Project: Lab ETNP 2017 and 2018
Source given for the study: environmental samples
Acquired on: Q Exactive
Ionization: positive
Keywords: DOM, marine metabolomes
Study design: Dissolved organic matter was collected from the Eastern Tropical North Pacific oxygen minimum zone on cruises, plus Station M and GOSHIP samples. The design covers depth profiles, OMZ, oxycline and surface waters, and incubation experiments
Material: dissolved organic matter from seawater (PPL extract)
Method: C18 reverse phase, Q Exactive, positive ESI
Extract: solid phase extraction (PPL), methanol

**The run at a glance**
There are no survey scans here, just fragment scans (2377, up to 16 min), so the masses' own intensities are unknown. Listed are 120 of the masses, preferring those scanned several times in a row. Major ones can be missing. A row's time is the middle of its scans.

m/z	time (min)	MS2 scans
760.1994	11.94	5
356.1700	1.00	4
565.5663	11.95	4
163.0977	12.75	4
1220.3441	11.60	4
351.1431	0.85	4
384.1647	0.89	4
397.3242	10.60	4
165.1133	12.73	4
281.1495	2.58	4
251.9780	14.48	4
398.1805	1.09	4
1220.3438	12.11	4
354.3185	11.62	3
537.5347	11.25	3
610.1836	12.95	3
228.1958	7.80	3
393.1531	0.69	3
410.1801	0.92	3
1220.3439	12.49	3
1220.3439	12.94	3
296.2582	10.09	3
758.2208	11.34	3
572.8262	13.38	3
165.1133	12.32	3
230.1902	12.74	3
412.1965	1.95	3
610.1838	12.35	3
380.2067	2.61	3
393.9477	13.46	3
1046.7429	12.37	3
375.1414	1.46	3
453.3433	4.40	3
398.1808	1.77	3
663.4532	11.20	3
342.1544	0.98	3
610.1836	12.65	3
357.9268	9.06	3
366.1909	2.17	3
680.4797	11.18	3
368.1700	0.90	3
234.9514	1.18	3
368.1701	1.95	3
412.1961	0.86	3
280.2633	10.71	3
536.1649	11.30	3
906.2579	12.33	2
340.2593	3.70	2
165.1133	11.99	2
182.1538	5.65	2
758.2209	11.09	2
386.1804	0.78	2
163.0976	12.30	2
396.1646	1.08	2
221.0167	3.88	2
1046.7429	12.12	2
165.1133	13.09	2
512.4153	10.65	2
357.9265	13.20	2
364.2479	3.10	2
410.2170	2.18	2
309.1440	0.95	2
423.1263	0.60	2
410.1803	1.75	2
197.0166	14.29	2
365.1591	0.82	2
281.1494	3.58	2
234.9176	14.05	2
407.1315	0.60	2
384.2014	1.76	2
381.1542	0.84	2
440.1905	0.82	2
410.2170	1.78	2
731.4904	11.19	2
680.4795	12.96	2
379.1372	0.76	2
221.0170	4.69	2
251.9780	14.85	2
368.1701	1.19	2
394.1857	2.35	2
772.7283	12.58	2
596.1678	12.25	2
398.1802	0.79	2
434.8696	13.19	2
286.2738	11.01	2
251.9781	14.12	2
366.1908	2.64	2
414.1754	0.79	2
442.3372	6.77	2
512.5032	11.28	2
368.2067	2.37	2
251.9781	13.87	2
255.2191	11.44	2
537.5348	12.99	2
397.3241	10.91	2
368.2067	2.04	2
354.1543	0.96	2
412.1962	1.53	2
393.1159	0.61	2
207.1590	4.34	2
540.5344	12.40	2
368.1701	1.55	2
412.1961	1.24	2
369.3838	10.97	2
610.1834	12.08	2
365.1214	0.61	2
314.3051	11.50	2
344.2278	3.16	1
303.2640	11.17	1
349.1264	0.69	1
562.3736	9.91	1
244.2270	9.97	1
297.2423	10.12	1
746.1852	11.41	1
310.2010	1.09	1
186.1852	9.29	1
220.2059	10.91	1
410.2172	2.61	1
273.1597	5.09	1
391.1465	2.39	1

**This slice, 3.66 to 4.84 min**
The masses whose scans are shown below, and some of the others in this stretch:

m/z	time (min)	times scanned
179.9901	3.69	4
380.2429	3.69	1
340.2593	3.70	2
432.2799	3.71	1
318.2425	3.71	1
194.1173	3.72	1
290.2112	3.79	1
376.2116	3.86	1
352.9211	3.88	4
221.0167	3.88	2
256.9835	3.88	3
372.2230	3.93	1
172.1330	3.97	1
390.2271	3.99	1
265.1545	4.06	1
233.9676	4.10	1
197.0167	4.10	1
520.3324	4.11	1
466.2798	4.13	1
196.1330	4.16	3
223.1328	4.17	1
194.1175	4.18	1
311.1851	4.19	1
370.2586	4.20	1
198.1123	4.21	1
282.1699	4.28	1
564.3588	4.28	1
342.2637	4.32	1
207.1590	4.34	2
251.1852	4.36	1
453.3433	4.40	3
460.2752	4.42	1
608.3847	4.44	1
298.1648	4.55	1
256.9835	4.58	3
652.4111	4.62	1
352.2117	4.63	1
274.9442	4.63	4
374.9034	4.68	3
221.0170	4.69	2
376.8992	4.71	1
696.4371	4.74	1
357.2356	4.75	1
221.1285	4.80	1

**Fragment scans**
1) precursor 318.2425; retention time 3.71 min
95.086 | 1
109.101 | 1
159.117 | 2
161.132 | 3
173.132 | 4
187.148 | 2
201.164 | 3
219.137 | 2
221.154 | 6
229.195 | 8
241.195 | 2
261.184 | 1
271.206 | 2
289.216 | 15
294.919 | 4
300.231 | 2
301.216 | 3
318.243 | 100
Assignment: Likely formula C20H31NO2 ([M+H]+, ion C20H32NO2+).
Peak assignments: 95.086: C7H11+; 109.101: C8H13+; 159.117: C12H15+ (C8H17NO2 lost); 161.132: C12H17+ (C8H15NO2 lost); 173.132: C13H17+ (C7H15NO2 lost); 187.148: C14H19+ (C6H13NO2 lost); 201.164: C15H21+ (C5H11NO2 lost); 219.137: C14H19O2+ (C6H13N lost); 221.154: C14H21O2+ (C6H11N lost); 229.195: C17H25+ (C3H7NO2 lost); 241.195: C18H25+ (C2H7NO2 lost); 261.184: C17H25O2+ (C3H7N lost); 271.206: C19H27O+ (CH5NO lost); 289.216: C19H29O2+ (CH3N lost); 300.231: C20H30NO+ (H2O lost); 301.216: C20H29O2+ (NH3 lost); 318.243: C20H32NO2+ (precursor)

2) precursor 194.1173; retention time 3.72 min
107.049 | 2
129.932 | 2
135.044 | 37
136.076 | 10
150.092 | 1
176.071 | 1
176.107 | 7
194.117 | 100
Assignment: Ion formula C11H16NO2+; adduct and structure open.
Candidates, with the chance of each: isoproterenol, CC(C)NCC(O)c1ccc(O)c(O)c1 as [M+H-H2O]+ 14%; 2-phenyl-2-(propan-2-ylamino)acetic acid, CC(C)NC(C(=O)O)c1ccccc1 as [M+H]+ 6%; (4-carboxyphenyl)methyl-trimethylazanium, C[N+](C)(C)Cc1ccc(C(=O)O)cc1 as [M]+ 5%; 2-phenyl-2-(propylamino)acetic acid, CCCNC(C(=O)O)c1ccccc1 as [M+H]+ 4%; something else 71%
Peak assignments: 107.049: C7H7O+ (C4H9NO lost); 135.044: C8H7O2+ (C3H9N lost); 136.076: C8H10NO+ (C3H6O lost); 176.107: C11H14NO+ (H2O lost); 194.117: C11H16NO2+ (precursor)

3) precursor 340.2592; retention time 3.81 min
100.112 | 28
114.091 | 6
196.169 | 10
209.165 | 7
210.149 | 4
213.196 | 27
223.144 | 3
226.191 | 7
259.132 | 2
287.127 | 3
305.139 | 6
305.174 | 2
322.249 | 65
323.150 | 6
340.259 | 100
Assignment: Likely formula C18H33N3O3 ([M+H]+, ion C18H34N3O3+).
Candidates for C18H33N3O3 [M+H]+, with the chance of each: O=C1CCCCCNC(=O)CCCCC(=O)NCCCCCCN1 (in silico) 17%; O=C1CCCCCNC(=O)CCCCCNC(=O)CCCCCN1 12%; something else 71%
Peak assignments: 100.112: C6H14N+; 114.091: C6H12NO+; 196.169: C12H22NO+ (C6H12N2O2 lost); 209.165: C12H21N2O+ (C6H13NO2 lost); 210.149: C12H20NO2+ (C6H14N2O lost); 213.196: C12H25N2O+ (C6H9NO2 lost); 223.144: C12H19N2O2+ (C6H15NO lost); 226.191: C12H24N3O+ (C6H10O2 lost); 322.249: C18H32N3O2+ (H2O lost); 340.259: C18H34N3O3+ (precursor)

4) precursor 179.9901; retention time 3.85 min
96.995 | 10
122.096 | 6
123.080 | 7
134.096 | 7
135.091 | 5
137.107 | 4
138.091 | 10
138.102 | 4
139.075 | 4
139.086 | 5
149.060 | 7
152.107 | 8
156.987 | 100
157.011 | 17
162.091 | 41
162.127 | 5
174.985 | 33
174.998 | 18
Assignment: Likely calcium adduct ion: CaC5H6N3S+.

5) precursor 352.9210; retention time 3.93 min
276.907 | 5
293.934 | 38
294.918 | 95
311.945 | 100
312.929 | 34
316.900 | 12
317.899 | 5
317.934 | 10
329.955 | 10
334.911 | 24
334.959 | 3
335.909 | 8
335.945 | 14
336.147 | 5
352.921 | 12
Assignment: Reads as inorganic or metal-containing ion.

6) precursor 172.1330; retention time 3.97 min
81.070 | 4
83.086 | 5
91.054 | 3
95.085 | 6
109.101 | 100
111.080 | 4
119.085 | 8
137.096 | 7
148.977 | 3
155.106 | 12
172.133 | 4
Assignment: Likely formula C9H14O2 ([M+NH4]+, ion C9H18NO2+).
Peak assignments: 81.070: C6H9+ (C3H9NO2 lost); 83.086: C6H11+ (C3H7NO2 lost); 95.085: C7H11+ (C2H7NO2 lost); 109.101: C8H13+ (CH5NO2 lost); 111.080: C7H11O+ (C2H7NO lost); 119.085: C9H11+ (2 H2O + NH3 lost); 137.096: C9H13O+ (H2O + NH3 lost); 155.106: C9H15O2+ (NH3 lost); 172.133: C9H18NO2+ (precursor)

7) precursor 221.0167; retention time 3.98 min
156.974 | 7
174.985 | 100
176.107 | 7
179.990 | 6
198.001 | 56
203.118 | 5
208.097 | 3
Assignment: Reads as inorganic or metal-containing ion.

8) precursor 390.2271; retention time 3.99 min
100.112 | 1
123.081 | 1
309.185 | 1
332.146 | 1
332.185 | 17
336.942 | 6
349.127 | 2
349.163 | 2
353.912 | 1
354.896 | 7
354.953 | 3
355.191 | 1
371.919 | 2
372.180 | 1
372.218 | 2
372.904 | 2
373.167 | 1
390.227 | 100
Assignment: Ion formula probably C22H32NO5+.

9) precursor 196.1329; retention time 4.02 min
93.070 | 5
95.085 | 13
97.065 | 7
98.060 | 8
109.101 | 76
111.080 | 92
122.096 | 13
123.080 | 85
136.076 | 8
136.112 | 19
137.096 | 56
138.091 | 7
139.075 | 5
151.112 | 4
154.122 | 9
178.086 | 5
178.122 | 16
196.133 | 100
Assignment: Ion formula C11H18NO2+; adduct and structure open.
Peak assignments: 93.070: C7H9+ (C4H9NO2 lost); 95.085: C7H11+ (C4H7NO2 lost); 97.065: C6H9O+ (C5H9NO lost); 98.060: C5H8NO+ (C6H10O lost); 109.101: C8H13+ (C3H5NO2 lost); 111.080: C7H11O+ (C4H7NO lost); 122.096: C8H12N+ (C3H6O2 lost); 123.080: C8H11O+ (C3H7NO lost); 136.076: C8H10NO+ (C3H8O lost); 136.112: C9H14N+ (C2H4O2 lost); 137.096: C9H13O+ (C2H5NO lost); 138.091: C8H12NO+ (C3H6O lost); 139.075: C8H11O2+ (C3H7N lost); 151.112: C10H15O+ (CH3NO lost); 154.122: C9H16NO+ (C2H2O lost); 178.122: C11H16NO+ (H2O lost); 196.133: C11H18NO2+ (precursor)

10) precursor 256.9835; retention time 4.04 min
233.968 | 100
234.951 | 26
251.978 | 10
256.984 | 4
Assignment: Reads as inorganic or metal-containing ion.

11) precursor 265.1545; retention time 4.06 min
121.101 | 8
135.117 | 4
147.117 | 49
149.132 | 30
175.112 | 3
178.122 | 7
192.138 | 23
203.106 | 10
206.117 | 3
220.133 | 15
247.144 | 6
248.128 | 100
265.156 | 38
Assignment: Ion formula C14H21N2O3+; adduct and structure open.
Peak assignments: 121.101: C9H13+ (C5H8N2O3 lost); 135.117: C10H15+ (C4H6N2O3 lost); 147.117: C11H15+ (C3H6N2O3 lost); 149.132: C11H17+ (C3H4N2O3 lost); 178.122: C11H16NO+ (C3H5NO2 lost); 192.138: C12H18NO+ (C2H3NO2 lost); 203.106: C13H15O2+ (CH6N2O lost); 220.133: C13H18NO2+ (CH3NO lost); 247.144: C14H19N2O2+ (H2O lost); 248.128: C14H18NO3+ (NH3 lost); 265.156: C14H21N2O3+ (precursor)

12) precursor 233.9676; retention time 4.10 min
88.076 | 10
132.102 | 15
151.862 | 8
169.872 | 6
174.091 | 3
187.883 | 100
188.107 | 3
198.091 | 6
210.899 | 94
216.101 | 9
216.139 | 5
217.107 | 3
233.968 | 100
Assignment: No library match. No formula scored well.

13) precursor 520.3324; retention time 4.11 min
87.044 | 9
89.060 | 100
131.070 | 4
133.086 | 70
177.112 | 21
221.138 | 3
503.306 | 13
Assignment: undecaethylene glycol, C22H46O12, [M+NH4]+, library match (level 2). SMILES OCCOCCOCCOCCOCCOCCOCCOCCOCCOCCOCCO.
Peak assignments: 87.044: C4H7O2+; 89.060: C4H9O2+ (piece *CCOCCO); 131.070: C6H11O3+; 133.086: C6H13O3+ (piece *CCOCCOCCO); 177.112: C8H17O4+ (piece *CCOCCOCCOCCO); 221.138: C10H21O5+ (piece *CCOCCOCCOCCOCCO); 503.306: C22H47O12+ (NH3 lost)

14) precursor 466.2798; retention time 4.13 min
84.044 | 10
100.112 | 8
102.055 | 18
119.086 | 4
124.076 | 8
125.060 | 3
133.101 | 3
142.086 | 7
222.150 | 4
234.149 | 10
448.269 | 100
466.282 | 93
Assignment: Ion formula C25H40NO7+; adduct and structure open.
Peak assignments: 84.044: C4H6NO+; 100.112: C6H14N+; 102.055: C4H8NO2+; 124.076: C7H10NO+; 142.086: C7H12NO2+; 222.150: C13H20NO2+; 234.149: C14H20NO2+; 448.269: C25H38NO6+ (H2O lost); 466.282: C25H40NO7+ (precursor)

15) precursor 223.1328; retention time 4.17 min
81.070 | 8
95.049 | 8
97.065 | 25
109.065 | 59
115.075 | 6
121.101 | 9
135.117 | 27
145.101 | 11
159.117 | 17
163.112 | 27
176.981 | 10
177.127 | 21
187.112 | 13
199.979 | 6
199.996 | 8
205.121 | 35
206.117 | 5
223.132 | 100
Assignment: Ion formula C13H19O3+; adduct and structure open.
Peak assignments: 81.070: C6H9+ (C7H10O3 lost); 95.049: C6H7O+ (C7H12O2 lost); 97.065: C6H9O+ (C7H10O2 lost); 109.065: C7H9O+ (C6H10O2 lost); 115.075: C6H11O2+ (C7H8O lost); 121.101: C9H13+ (C4H6O3 lost); 135.117: C10H15+ (C3H4O3 lost); 145.101: C11H13+ (C2H6O3 lost); 159.117: C12H15+ (CH2O2 + H2O lost); 163.112: C11H15O+ (C2H4O2 lost); 177.127: C12H17O+ (CH2O2 lost); 187.112: C13H15O+ (2 H2O lost); 205.121: C13H17O2+ (H2O lost); 223.132: C13H19O3+ (precursor)

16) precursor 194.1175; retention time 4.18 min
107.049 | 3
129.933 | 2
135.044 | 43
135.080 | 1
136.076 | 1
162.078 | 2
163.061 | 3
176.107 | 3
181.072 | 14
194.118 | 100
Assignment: Ion formula C11H16NO2+; adduct and structure open.
Peak assignments: 107.049: C7H7O+ (C4H9NO lost); 135.044: C8H7O2+ (C3H9N lost); 176.107: C11H14NO+ (H2O lost); 194.118: C11H16NO2+ (precursor)

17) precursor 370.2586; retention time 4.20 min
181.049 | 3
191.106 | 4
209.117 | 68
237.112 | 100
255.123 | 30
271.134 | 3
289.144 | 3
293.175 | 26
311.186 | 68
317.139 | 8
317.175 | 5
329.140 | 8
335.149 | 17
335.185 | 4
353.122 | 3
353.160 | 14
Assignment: Likely formula C20H32O5 ([M+NH4]+, ion C20H36NO5+).
Peak assignments: 209.117: C12H17O3+ (C8H19NO2 lost); 255.123: C13H19O5+ (C7H17N lost); 293.175: C17H25O4+; 311.186: C17H27O5+ (C3H9N lost)

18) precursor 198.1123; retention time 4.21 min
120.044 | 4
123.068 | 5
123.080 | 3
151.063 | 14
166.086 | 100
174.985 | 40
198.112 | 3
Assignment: Likely formula C10H15NO3 ([M+H]+, ion C10H16NO3+).
Peak assignments: 151.063: C8H9NO2+•; 166.086: C9H12NO2+ (CH4O lost); 198.112: C10H16NO3+ (precursor)

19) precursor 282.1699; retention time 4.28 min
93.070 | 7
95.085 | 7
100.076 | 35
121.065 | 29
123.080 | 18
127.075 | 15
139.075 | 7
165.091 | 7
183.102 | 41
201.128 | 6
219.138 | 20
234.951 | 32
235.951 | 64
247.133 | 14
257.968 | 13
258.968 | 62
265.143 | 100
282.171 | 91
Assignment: Ion formula C15H24NO4+; adduct and structure open.
Peak assignments: 93.070: C7H9+ (C8H15NO4 lost); 95.085: C7H11+ (C8H13NO4 lost); 100.076: C5H10NO+ (C10H14O3 lost); 121.065: C8H9O+ (C7H15NO3 lost); 123.080: C8H11O+ (C7H13NO3 lost); 127.075: C7H11O2+ (C8H13NO2 lost); 139.075: C8H11O2+ (C7H13NO2 lost); 165.091: C10H13O2+ (C5H11NO2 lost); 183.102: C10H15O3+ (C5H9NO lost); 201.128: C14H17O+; 219.138: C14H19O2+ (CH5NO2 lost); 247.133: C15H19O3+ (H2O + NH3 lost); 265.143: C15H21O4+ (NH3 lost); 282.171: C15H24NO4+ (precursor)

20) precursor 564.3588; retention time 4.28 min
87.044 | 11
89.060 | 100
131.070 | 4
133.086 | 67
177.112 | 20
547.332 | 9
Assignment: Neutral formula C24H50O13 ([M+NH4]+); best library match dodecaethylene glycol, SMILES OCCOCCOCCOCCOCCOCCOCCOCCOCCOCCOCCOCCO. Compound class: Organooxygen compounds.
Peak assignments: 87.044: C4H7O2+; 89.060: C4H9O2+ (piece *CCOCCO); 131.070: C6H11O3+; 133.086: C6H13O3+ (piece *CCOCCOCCO); 177.112: C8H17O4+ (piece *CCOCCOCCOCCO); 547.332: C24H51O13+ (NH3 lost)

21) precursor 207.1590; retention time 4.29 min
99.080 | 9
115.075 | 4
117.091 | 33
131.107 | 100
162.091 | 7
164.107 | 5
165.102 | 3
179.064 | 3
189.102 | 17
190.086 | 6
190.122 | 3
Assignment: Likely formula C10H22O4 ([M+H]+, ion C10H23O4+). Likely class: Organooxygen compounds.
Candidates for C10H22O4 [M+H]+, with the chance of each: COCC(C)OCC(C)OCC(C)O 8%; 3-[3-(3-methoxypropoxy)propoxy]propan-1-ol, COCCCOCCCOCCCO 6%; something else 86%
Peak assignments: 99.080: C6H11O+; 117.091: C6H13O2+ (C4H10O2 lost); 131.107: C7H15O2+ (C3H8O2 lost)

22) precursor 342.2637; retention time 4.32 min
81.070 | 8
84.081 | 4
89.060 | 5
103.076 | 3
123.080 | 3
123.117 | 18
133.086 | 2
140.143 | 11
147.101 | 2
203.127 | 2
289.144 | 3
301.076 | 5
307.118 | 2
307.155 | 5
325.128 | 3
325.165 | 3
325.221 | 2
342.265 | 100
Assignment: Ion formula C19H36NO4+; adduct and structure open. Likely class: Fatty Acyls.
Peak assignments: 81.070: C6H9+; 84.081: C5H10N+; 103.076: C5H11O2+; 123.080: C8H11O+; 123.117: C9H15+; 140.143: C9H18N+; 147.101: C7H15O3+ (C12H21NO lost); 203.127: C10H19O4+ (C9H17N lost); 342.265: C19H36NO4+ (precursor)

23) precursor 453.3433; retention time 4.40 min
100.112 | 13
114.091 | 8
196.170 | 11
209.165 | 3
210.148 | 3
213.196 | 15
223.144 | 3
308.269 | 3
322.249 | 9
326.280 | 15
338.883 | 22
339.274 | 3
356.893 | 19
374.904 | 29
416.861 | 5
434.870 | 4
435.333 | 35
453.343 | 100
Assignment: Likely formula C24H44N4O4 ([M+H]+, ion C24H45N4O4+). Likely class: Lactams.
Candidates for C24H44N4O4 [M+H]+, with the chance of each: O=C1CCCCCNC(=O)CCCCCNC(=O)CCCCCNC(=O)CCCCCN1 10%; O=C1CCCCC(=O)NCCCCCCNC(=O)CCCCC(=O)NCCCCCCN1 3%; something else 87%
Peak assignments: 100.112: C6H14N+; 114.091: C6H12NO+; 196.170: C12H22NO+; 209.165: C12H21N2O+; 210.148: C12H20NO2+; 213.196: C12H25N2O+; 223.144: C12H19N2O2+; 308.269: C18H34N3O+ (C6H11NO3 lost); 322.249: C18H32N3O2+ (C6H13NO2 lost); 326.280: C18H36N3O2+ (C6H9NO2 lost); 339.274: C18H35N4O2+ (C6H10O2 lost); 435.333: C24H43N4O3+ (H2O lost); 453.343: C24H45N4O4+ (precursor)

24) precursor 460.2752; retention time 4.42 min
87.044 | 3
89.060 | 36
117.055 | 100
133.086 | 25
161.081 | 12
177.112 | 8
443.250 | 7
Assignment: Likely COC(=O)COCCOCCOCCOCCOCCOCCOCCOCCO (C19H38O11, [M+NH4]+). Likely class: Carboxylic acids and derivatives.
Candidates for C19H38O11 [M+NH4]+, with the chance of each: COC(=O)COCCOCCOCCOCCOCCOCCOCCOCCO 74%; O=C(O)CCOCCOCCOCCOCCOCCOCCOCCOCCO 5%; something else 21%
Peak assignments: 89.060: C4H9O2+ (piece *CCOCCO); 117.055: C5H9O3+; 133.086: C6H13O3+ (piece *CCOCCOCCO); 161.081: C7H13O4+; 177.112: C8H17O4+ (piece *CCOCCOCCOCCO)

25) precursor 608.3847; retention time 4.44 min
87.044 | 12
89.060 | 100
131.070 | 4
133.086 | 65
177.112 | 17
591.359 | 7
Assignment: Formula C26H54O14, ion [M+NH4]+. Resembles HO-PEG13-OH (OCCOCCOCCOCCOCCOCCOCCOCCOCCOCCOCCOCCOCCO) but not peak for peak; possibly an isomer.
Peak assignments: 87.044: C4H7O2+; 89.060: C4H9O2+; 133.086: C6H13O3+; 177.112: C8H17O4+

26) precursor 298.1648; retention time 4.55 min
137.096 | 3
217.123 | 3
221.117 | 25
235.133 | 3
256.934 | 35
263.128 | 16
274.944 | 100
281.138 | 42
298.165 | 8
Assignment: Likely formula C15H20O5 ([M+NH4]+, ion C15H24NO5+). Some main peaks are unassigned, so the spectrum may be mixed.

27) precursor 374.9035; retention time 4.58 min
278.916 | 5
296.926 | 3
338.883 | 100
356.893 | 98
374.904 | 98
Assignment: Reads as inorganic or metal-containing ion.

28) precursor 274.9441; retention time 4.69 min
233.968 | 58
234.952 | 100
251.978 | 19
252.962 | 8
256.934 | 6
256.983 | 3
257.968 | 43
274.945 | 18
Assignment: Reads as inorganic or metal-containing ion.

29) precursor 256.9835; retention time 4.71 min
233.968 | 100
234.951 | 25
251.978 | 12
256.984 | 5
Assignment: Reads as inorganic or metal-containing ion.

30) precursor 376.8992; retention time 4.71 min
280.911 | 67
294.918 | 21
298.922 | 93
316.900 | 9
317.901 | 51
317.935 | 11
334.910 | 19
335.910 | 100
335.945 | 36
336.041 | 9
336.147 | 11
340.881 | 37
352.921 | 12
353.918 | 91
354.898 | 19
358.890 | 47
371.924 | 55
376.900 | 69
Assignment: Reads as inorganic or metal-containing ion.

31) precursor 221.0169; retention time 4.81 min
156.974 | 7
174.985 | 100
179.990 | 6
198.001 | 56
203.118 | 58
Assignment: Reads as inorganic or metal-containing ion.

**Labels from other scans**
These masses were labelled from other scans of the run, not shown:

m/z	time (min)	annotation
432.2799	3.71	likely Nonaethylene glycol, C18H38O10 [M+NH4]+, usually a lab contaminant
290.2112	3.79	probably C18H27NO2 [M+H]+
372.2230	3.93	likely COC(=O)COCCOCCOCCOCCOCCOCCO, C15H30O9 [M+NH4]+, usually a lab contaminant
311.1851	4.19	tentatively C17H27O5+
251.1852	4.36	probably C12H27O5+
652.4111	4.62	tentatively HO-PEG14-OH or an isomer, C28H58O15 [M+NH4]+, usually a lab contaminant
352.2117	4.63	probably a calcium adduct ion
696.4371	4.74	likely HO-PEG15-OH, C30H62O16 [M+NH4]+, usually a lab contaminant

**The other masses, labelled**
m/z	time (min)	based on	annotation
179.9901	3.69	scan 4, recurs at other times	probably a calcium adduct ion (perhaps background, or a peak's tail)
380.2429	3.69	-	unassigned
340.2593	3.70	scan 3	probably C18H33N3O3 [M+H]+
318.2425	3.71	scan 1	probably C20H31NO2 [M+H]+
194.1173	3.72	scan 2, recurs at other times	C11H16NO2+ (perhaps background, or a peak's tail)
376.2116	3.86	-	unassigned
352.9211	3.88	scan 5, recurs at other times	probably an inorganic or metal-containing ion (perhaps background, or a peak's tail)
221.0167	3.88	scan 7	probably an inorganic or metal-containing ion
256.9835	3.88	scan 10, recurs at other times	probably an inorganic or metal-containing ion (perhaps background, or a peak's tail)
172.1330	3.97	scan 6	probably C9H14O2 [M+NH4]+
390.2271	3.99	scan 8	tentatively C22H32NO5+
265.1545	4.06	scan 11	C14H21N2O3+
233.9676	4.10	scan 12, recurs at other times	unassigned (perhaps background, or a peak's tail)
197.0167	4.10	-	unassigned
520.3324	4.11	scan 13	putatively undecaethylene glycol, C22H46O12 [M+NH4]+, usually a lab contaminant
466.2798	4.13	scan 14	C25H40NO7+
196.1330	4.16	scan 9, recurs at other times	C11H18NO2+ (perhaps background, or a peak's tail)
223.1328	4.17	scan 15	C13H19O3+
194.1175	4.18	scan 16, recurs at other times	C11H16NO2+ (perhaps background, or a peak's tail)
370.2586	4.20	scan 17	probably C20H32O5 [M+NH4]+
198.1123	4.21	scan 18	probably C10H15NO3 [M+H]+
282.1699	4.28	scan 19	C15H24NO4+
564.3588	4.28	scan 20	putatively dodecaethylene glycol, C24H50O13 [M+NH4]+, usually a lab contaminant
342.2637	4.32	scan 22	C19H36NO4+
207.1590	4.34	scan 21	probably C10H22O4 [M+H]+
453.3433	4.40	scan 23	probably C24H44N4O4 [M+H]+
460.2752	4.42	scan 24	likely COC(=O)COCCOCCOCCOCCOCCOCCOCCOCCO, C19H38O11 [M+NH4]+, usually a lab contaminant
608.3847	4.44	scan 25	tentatively HO-PEG13-OH or an isomer, C26H54O14 [M+NH4]+, usually a lab contaminant
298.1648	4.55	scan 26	probably C15H20O5 [M+NH4]+ (the spectrum may be mixed)
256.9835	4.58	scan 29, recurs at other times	probably an inorganic or metal-containing ion (perhaps background, or a peak's tail)
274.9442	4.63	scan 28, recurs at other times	probably an inorganic or metal-containing ion (perhaps background, or a peak's tail)
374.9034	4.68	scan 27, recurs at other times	probably an inorganic or metal-containing ion (perhaps background, or a peak's tail)
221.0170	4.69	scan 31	probably an inorganic or metal-containing ion
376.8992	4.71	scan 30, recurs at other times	probably an inorganic or metal-containing ion (perhaps background, or a peak's tail)
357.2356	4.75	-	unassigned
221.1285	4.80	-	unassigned